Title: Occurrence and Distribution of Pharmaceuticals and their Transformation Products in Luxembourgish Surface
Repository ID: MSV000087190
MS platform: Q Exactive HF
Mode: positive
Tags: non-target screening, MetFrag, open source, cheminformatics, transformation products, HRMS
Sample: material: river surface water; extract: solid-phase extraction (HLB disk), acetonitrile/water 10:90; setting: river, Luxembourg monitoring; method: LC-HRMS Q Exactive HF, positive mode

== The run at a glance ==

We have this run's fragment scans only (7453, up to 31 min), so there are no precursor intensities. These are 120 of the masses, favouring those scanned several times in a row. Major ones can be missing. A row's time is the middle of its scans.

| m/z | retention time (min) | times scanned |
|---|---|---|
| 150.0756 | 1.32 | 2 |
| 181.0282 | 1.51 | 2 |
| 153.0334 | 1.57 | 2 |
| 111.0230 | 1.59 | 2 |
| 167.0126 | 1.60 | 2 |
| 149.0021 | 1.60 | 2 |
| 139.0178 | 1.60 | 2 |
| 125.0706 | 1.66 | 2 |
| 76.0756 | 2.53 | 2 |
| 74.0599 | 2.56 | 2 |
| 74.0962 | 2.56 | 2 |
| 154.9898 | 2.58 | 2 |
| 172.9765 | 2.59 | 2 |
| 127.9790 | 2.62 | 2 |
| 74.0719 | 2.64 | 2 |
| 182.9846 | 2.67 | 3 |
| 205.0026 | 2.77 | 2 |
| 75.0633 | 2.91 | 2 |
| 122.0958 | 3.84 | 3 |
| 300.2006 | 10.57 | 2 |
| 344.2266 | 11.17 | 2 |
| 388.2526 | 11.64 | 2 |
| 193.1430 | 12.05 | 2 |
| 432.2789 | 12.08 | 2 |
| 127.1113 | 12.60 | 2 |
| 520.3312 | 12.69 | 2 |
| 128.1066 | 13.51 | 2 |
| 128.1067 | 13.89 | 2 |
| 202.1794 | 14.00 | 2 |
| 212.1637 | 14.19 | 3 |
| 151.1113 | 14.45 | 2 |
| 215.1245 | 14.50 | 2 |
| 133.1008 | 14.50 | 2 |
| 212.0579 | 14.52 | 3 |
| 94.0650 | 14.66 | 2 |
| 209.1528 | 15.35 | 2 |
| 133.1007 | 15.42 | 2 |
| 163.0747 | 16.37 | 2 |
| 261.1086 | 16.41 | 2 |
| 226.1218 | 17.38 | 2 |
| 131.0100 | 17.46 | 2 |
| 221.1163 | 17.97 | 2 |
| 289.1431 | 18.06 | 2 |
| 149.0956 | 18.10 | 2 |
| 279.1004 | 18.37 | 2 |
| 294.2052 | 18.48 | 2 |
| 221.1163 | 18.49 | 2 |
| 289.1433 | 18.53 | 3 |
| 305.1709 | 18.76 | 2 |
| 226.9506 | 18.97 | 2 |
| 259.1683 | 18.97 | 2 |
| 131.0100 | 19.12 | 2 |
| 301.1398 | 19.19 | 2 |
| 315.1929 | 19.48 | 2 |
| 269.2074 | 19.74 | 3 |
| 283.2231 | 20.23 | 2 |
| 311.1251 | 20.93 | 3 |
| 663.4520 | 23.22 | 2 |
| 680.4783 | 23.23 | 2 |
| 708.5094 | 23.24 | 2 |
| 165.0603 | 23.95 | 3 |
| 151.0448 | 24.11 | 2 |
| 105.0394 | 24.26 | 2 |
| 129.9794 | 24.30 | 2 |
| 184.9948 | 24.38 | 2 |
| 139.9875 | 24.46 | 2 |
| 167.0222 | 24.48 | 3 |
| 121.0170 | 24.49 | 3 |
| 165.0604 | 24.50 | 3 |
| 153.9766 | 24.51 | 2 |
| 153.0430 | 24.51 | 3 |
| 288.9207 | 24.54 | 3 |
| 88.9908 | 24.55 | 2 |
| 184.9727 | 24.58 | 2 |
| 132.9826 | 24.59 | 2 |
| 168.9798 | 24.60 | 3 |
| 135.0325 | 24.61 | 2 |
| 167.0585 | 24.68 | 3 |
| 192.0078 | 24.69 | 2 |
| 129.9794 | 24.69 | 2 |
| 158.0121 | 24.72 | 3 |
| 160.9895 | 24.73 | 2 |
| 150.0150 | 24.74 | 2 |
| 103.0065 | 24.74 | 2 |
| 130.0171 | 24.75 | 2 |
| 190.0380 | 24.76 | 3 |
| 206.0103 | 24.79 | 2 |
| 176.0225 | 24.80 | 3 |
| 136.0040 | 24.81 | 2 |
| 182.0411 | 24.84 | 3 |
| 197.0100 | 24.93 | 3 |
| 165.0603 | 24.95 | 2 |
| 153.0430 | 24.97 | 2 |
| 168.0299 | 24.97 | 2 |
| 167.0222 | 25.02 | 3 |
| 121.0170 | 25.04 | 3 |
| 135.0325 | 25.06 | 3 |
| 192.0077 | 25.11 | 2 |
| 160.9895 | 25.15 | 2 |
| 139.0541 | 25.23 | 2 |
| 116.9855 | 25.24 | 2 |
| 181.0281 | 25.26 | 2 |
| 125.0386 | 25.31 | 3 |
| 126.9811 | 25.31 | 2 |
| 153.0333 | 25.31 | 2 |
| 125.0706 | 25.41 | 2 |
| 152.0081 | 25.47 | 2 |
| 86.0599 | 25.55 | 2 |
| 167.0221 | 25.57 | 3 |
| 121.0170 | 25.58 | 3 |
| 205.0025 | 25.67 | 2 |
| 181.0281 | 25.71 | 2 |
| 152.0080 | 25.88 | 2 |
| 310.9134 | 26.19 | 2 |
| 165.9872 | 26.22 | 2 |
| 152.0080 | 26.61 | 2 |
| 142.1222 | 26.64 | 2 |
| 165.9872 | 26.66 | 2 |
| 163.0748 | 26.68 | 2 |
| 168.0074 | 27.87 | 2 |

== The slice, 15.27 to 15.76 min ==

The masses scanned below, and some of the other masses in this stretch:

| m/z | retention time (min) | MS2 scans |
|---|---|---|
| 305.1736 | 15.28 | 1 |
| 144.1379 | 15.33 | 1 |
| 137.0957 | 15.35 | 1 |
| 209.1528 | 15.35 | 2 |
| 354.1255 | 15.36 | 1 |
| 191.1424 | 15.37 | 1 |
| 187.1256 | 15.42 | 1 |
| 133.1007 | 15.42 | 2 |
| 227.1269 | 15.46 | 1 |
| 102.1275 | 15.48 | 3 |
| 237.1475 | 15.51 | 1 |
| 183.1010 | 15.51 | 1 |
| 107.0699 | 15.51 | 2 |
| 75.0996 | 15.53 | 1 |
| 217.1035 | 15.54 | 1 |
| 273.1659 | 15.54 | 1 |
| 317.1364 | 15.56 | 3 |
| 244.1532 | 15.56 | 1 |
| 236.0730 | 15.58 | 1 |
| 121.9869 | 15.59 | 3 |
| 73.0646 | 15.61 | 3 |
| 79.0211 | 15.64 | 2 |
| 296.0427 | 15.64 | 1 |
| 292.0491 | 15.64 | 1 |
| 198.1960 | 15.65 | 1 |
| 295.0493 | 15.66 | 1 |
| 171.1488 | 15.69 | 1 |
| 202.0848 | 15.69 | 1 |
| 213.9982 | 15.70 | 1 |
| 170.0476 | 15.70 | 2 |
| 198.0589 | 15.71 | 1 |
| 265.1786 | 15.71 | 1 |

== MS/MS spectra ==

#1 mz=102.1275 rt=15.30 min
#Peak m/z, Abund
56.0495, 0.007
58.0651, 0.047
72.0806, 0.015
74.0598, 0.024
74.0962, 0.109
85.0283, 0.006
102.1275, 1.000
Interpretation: [M+H]+ of C6H15N, probably Triethylamine, CCN(CC)CC. Likely class: Organonitrogen compounds.
Assigned peaks: m/z 58.0651 C3H8N+ loss of C3H8; m/z 72.0806 C4H10N+ loss of C2H6; m/z 74.0962 C4H12N+ loss of C2H4; m/z 102.1275 precursor
Candidates for C6H15N [M+H]+, with the chance of each: Triethylamine, CCN(CC)CC 0.77; something else 0.23

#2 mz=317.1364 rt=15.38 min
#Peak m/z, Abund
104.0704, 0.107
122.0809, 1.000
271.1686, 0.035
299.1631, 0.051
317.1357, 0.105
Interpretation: Candidate ion formulas, none certain: C12H22N4O4P+ 0.65. If right, neutral C12H21N4O4P, [M+H]+. Low-mass fragments fit 122.0809 C4H12NO3+, 104.0704 C4H10NO2+.

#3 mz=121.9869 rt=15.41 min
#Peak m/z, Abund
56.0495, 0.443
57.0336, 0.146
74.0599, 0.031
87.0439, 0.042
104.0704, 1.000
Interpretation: Not annotated.

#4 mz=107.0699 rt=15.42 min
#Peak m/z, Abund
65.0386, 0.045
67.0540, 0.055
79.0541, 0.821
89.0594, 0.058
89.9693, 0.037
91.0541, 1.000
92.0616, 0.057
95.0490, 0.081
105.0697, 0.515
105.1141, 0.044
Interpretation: The ion is C4H11O3+. A better scan would help confirm this.

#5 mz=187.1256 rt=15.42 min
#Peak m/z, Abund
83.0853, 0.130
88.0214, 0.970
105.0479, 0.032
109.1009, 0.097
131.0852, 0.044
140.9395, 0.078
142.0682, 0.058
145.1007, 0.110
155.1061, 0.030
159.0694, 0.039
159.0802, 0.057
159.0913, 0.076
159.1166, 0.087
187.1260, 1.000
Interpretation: [M+H]+ of C9H18N2S; best candidate, uncertain: 3-cyclohexyl-1,1-dimethylthiourea, CN(C)C(=S)NC1CCCCC1.
Assigned peaks: m/z 83.0853 C6H11+; m/z 88.0214 C3H6NS+ loss of C6H13N; m/z 109.1009 C8H13+ loss of CH6N2S; m/z 142.0682 C7H12NS+ loss of C2H7N; m/z 187.1260 precursor
Candidates for C9H18N2S [M+H]+, with the chance of each: 3-cyclohexyl-1,1-dimethylthiourea, CN(C)C(=S)NC1CCCCC1 0.52; something else 0.48

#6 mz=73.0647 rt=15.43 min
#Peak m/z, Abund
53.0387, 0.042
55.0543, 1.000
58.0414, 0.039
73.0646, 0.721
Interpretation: Ion C4H9O+, likely [M+H]+ of C4H8O; structure open.
Assigned peaks: m/z 55.0543 C4H7+ loss of H2O; m/z 73.0646 precursor
Candidates for C4H8O [M+H]+, with the chance of each: Butanone, CCC(C)=O 0.47; 2-methylpropanal, CC(C)C=O 0.11; something else 0.42

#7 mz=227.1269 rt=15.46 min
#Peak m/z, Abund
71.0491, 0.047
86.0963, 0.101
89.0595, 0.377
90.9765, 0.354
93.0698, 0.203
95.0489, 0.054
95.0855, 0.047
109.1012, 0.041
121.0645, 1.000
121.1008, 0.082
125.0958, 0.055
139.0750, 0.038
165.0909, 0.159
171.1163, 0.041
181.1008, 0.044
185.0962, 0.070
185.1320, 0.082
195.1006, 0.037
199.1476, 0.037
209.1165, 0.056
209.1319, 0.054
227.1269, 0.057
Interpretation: Low-mass fragments fit 125.0958 C8H13O+, 121.1008 C9H13+, 121.0645 C8H9O+, 95.0489 C6H7O+, 93.0698 C7H9+, 89.0595 C4H9O2+, 86.0963 C5H12N+. Commonly read as 89.0595 (polyethylene glycol unit), though other structures fit.

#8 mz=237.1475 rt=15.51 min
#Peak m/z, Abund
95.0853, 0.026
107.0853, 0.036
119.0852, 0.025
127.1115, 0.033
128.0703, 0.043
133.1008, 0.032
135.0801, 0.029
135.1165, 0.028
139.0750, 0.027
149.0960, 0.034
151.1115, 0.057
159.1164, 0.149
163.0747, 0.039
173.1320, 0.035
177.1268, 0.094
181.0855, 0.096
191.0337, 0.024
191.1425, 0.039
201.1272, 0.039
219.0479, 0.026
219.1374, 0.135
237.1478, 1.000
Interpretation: Ion C14H21O3+, likely [M+H]+ of C14H20O3; structure open.
Assigned peaks: m/z 95.0853 C7H11+; m/z 107.0853 C8H11+; m/z 119.0852 C9H11+; m/z 127.1115 C8H15O+; m/z 133.1008 C10H13+; m/z 135.0801 C9H11O+; m/z 135.1165 C10H15+; m/z 139.0750 C8H11O2+ loss of C6H10O; m/z 149.0960 C10H13O+ loss of C4H8O2; m/z 151.1115 C10H15O+ loss of C4H6O2; m/z 159.1164 C12H15+ loss of C2H6O3; m/z 163.0747 C10H11O2+ loss of C4H10O; m/z 173.1320 C13H17+ loss of CH2O2 + H2O; m/z 177.1268 C12H17O+ loss of C2H4O2; m/z 181.0855 C10H13O3+ loss of C4H8; m/z 191.1425 C13H19O+ loss of CH2O2; m/z 201.1272 C14H17O+ loss of 2 H2O; m/z 219.1374 C14H19O2+ loss of H2O; m/z 237.1478 precursor

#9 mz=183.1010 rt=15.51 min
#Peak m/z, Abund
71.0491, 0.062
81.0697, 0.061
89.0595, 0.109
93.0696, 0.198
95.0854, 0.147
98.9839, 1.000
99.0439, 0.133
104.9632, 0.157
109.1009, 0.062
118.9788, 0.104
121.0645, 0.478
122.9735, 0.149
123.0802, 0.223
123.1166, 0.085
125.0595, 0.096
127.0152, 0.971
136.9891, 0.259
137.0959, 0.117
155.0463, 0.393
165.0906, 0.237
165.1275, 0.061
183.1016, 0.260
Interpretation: The ion is C10H15O3+. A better scan would help confirm this. Much of the strong signal is not assigned to this ion.

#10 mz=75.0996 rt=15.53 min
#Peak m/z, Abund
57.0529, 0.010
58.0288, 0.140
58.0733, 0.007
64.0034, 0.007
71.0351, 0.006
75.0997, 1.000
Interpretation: Best ion formula, uncertain: C4H12N+. What was isolated is the M+1 isotope of that ion.

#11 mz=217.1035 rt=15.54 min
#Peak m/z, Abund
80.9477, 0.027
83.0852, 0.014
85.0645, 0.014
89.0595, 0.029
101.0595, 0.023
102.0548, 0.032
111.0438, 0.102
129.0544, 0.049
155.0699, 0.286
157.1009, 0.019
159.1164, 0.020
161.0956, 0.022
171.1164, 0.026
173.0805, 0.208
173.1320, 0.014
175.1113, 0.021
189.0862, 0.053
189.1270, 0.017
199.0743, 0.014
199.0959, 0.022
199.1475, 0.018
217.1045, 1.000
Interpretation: Low-mass fragments fit 171.1164 C13H15+, 159.1164 C12H15+, 157.1009 C12H13+, 89.0595 C4H9O2+.

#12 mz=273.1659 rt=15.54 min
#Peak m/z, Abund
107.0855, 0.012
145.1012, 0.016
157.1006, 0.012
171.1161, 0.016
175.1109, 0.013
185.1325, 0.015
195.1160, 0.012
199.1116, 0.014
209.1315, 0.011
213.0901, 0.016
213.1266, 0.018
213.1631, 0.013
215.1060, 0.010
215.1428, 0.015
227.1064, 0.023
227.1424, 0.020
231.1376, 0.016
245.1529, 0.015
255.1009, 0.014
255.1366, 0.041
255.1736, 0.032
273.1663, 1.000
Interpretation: Low-mass fragments fit 171.1161 C13H15+, 157.1006 C12H13+, 145.1012 C11H13+, 107.0855 C8H11+.

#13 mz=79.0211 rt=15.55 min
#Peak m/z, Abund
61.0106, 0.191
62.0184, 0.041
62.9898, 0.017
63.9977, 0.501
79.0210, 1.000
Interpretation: Best structure, with high confidence: Dimethyl sulfoxide, C[S+](C)[O-] (C2H6OS, [M+H]+).
Assigned peaks: m/z 61.0106 C2H5S+ loss of H2O; m/z 79.0210 precursor
Candidates for C2H6OS [M+H]+, with the chance of each: Dimethyl sulfoxide, C[S+](C)[O-] 0.90; something else 0.10

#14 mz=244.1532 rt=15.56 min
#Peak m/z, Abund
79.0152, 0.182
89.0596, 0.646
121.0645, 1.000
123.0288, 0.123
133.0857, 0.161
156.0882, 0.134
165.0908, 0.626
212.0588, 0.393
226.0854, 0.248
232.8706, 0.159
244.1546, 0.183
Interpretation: [M+NH4]+ of C12H18O4; best candidate, uncertain: 2-[2-(2-phenoxyethoxy)ethoxy]ethanol, OCCOCCOCCOc1ccccc1. Likely class: Phenol ethers.
Assigned peaks: m/z 89.0596 C4H9O2+; m/z 121.0645 C8H9O+; m/z 133.0857 C6H13O3+; m/z 165.0908 C10H13O2+; m/z 244.1546 precursor
Candidates for C12H18O4 [M+NH4]+, with the chance of each: 2-[2-(2-phenoxyethoxy)ethoxy]ethanol, OCCOCCOCCOc1ccccc1 0.60; something else 0.40

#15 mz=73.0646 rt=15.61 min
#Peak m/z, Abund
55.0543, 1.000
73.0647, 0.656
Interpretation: Ion C4H9O+, likely [M+H]+ of C4H8O; structure open.
Assigned peaks: m/z 55.0543 C4H7+ loss of H2O; m/z 73.0647 precursor
Candidates for C4H8O [M+H]+, with the chance of each: Butanone, CCC(C)=O 0.47; 2-methylpropanal, CC(C)C=O 0.11; something else 0.42

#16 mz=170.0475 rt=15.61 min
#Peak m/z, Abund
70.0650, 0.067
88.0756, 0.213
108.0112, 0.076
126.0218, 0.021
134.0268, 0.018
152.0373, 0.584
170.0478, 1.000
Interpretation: [M+H]+ of C4H11NO4S; best candidate, uncertain: 2-(2-hydroxyethylamino)ethanesulfonic acid, O=S(=O)(O)CCNCCO. Likely class: Organic sulfonic acids and derivatives.
Assigned peaks: m/z 70.0650 C4H8N+; m/z 88.0756 C4H10NO+ loss of H2O3S; m/z 108.0112 C2H6NO2S+ loss of C2H6O2; m/z 152.0373 C4H10NO3S+ loss of H2O; m/z 170.0478 precursor
Candidates for C4H11NO4S [M+H]+, with the chance of each: 2-(2-hydroxyethylamino)ethanesulfonic acid, O=S(=O)(O)CCNCCO 0.57; something else 0.43

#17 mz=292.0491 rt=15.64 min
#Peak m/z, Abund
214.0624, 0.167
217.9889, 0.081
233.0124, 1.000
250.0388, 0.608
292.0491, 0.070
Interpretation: Ion C12H16Cl2NO3+, likely [M+H]+ of C12H15Cl2NO3; structure open.
Assigned peaks: m/z 214.0624 C10H13ClNO2+ loss of C2H3ClO; m/z 233.0124 C10H11Cl2O2+ loss of C2H5NO; m/z 250.0388 C10H14Cl2NO2+ loss of C2H2O; m/z 292.0491 precursor

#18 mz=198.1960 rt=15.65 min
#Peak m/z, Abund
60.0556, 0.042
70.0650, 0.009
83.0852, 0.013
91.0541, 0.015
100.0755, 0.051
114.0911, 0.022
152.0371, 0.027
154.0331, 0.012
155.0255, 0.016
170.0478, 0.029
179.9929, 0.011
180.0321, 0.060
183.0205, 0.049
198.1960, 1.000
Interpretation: Low-mass fragments fit 83.0852 C6H11+, 70.0650 C4H8N+.

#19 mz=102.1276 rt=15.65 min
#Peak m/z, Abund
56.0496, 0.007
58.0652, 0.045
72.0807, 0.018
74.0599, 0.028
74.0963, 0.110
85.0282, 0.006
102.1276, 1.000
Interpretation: [M+H]+ of C6H15N, probably Triethylamine, CCN(CC)CC.
Assigned peaks: m/z 58.0652 C3H8N+ loss of C3H8; m/z 72.0807 C4H10N+ loss of C2H6; m/z 74.0963 C4H12N+ loss of C2H4; m/z 102.1276 precursor
Candidates for C6H15N [M+H]+, with the chance of each: Triethylamine, CCN(CC)CC 0.76; something else 0.24

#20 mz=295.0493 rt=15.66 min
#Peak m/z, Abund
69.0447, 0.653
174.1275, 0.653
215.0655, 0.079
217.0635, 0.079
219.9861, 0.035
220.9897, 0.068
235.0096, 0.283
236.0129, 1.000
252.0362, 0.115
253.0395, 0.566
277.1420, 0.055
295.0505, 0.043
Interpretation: Precursor loses C2H2O to 253.0395. Low-mass fragments fit 69.0447 C3H5N2+.

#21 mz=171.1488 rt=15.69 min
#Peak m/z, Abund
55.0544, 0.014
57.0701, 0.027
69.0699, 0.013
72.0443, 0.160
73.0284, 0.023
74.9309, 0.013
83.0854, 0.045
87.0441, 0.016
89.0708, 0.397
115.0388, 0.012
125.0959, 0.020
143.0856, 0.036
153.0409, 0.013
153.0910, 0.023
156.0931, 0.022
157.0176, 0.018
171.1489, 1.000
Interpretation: Ion C9H19N2O+, likely [M+H]+ of C9H18N2O; structure open.
Assigned peaks: m/z 57.0701 C4H9+; m/z 72.0443 C3H6NO+ loss of C6H13N; m/z 83.0854 C6H11+ loss of C3H8N2O; m/z 89.0708 C3H9N2O+ loss of C6H10; m/z 125.0959 C8H13O+ loss of CH6N2; m/z 171.1489 precursor
Candidates for C9H18N2O [M+H]+, with the chance of each: 3-Cyclohexyl-1,1-dimethylurea, CN(C)C(=O)NC1CCCCC1 0.34; something else 0.66

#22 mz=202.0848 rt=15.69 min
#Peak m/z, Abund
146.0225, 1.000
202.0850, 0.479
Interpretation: Ion C7H13ClN5+, likely [M+H]+ of C7H12ClN5; structure open.
Candidates for C7H12ClN5 [M+H]+, with the chance of each: Desethylterbuthylazine, CC(C)(C)Nc1nc(N)nc(Cl)n1 0.13; Simazine, CCN=c1nc(Cl)[nH]c(=NCC)[nH]1 0.08; something else 0.79

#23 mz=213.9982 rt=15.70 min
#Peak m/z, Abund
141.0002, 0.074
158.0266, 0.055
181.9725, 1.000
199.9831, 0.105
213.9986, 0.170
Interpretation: Ion C8H8NO2S2+, likely [M+H]+ of C8H7NO2S2; structure open.
Assigned peaks: m/z 141.0002 C6H5O2S+ loss of C2H3NS; m/z 181.9725 C7H4NOS2+ loss of CH4O; m/z 199.9831 C7H6NO2S2+ loss of CH2; m/z 213.9986 precursor

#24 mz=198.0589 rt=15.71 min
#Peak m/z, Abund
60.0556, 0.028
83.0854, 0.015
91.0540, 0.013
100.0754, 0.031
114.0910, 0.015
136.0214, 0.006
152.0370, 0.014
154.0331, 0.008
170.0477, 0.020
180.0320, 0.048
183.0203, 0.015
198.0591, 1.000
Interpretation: Best ion formula, uncertain: C6H13FNO3S+.

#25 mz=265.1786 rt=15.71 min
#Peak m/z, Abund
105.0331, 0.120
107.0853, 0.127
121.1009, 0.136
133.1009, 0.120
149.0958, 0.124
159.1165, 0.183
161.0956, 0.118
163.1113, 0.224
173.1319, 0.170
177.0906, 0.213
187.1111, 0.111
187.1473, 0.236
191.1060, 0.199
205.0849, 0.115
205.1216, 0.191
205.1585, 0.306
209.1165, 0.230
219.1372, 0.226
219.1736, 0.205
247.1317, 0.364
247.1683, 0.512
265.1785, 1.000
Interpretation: The ion is C16H25O3+.
Assigned peaks: m/z 105.0331 C7H5O+; m/z 107.0853 C8H11+; m/z 121.1009 C9H13+; m/z 133.1009 C10H13+; m/z 149.0958 C10H13O+; m/z 159.1165 C12H15+; m/z 161.0956 C11H13O+; m/z 163.1113 C11H15O+; m/z 173.1319 C13H17+ loss of C3H8O3; m/z 177.0906 C11H13O2+ loss of C5H12O; m/z 187.1111 C13H15O+; m/z 187.1473 C14H19+ loss of C2H6O3; m/z 191.1060 C12H15O2+ loss of C4H10O; m/z 205.1216 C13H17O2+ loss of C3H8O; m/z 205.1585 C14H21O+ loss of C2H4O2; m/z 209.1165 C12H17O3+ loss of C4H8; m/z 219.1372 C14H19O2+ loss of C2H6O; m/z 219.1736 C15H23O+ loss of CH2O2; m/z 247.1683 C16H23O2+ loss of H2O; m/z 265.1785 precursor

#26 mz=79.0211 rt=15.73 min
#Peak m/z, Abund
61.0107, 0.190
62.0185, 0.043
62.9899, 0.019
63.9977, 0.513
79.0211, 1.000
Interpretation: Best structure, with high confidence: Dimethyl sulfoxide, C[S+](C)[O-] (C2H6OS, [M+H]+).
Assigned peaks: m/z 61.0107 C2H5S+ loss of H2O; m/z 79.0211 precursor
Candidates for C2H6OS [M+H]+, with the chance of each: Dimethyl sulfoxide, C[S+](C)[O-] 0.90; something else 0.10

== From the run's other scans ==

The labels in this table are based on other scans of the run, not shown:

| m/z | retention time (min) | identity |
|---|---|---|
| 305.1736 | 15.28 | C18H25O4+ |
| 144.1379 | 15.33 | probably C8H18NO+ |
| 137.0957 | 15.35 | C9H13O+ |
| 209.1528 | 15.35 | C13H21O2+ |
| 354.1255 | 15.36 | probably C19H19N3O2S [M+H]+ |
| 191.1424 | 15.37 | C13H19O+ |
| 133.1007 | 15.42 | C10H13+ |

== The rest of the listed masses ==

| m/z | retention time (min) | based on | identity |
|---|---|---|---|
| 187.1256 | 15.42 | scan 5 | tentatively 3-cyclohexyl-1,1-dimethylthiourea, C9H18N2S [M+H]+ |
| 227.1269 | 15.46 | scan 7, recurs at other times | no label (perhaps background, or a peak's tail) |
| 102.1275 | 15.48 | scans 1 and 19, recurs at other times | likely Triethylamine, C6H15N [M+H]+, usually a lab contaminant (perhaps background, or a peak's tail) |
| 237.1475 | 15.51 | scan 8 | probably C14H20O3 [M+H]+ |
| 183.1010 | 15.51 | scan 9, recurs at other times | probably C10H15O3+ (the spectrum may be mixed) (perhaps background, or a peak's tail) |
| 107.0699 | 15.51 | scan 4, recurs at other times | probably C4H11O3+ (perhaps background, or a peak's tail) |
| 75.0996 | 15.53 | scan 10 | perhaps an isotope peak of C4H12N+ |
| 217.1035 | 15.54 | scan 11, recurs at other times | no label (perhaps background, or a peak's tail) |
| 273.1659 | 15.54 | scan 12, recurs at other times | no label (perhaps background, or a peak's tail) |
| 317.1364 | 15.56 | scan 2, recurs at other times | no label (perhaps background, or a peak's tail) |
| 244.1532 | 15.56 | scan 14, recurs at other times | tentatively 2-[2-(2-phenoxyethoxy)ethoxy]ethanol, C12H18O4 [M+NH4]+, usually a lab contaminant (perhaps background, or a peak's tail) |
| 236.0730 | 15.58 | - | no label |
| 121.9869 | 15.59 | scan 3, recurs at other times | no label (perhaps background, or a peak's tail) |
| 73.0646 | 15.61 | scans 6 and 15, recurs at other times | probably C4H8O [M+H]+ (perhaps background, or a peak's tail) |
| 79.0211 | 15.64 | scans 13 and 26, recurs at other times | Dimethyl sulfoxide, C2H6OS [M+H]+, usually a lab contaminant (perhaps background, or a peak's tail) |
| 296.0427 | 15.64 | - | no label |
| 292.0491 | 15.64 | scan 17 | probably C12H15Cl2NO3 [M+H]+ |
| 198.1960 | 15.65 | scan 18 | no label |
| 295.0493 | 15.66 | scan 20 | no label |
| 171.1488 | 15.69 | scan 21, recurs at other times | probably C9H18N2O [M+H]+ (perhaps background, or a peak's tail) |
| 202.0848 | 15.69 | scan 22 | probably C7H12ClN5 [M+H]+ |
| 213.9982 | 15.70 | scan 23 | probably C8H7NO2S2 [M+H]+ |
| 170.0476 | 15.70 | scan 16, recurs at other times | tentatively 2-(2-hydroxyethylamino)ethanesulfonic acid, C4H11NO4S [M+H]+ (perhaps background, or a peak's tail) |
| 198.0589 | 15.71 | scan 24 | tentatively C6H13FNO3S+ |
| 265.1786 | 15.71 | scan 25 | C16H25O3+ |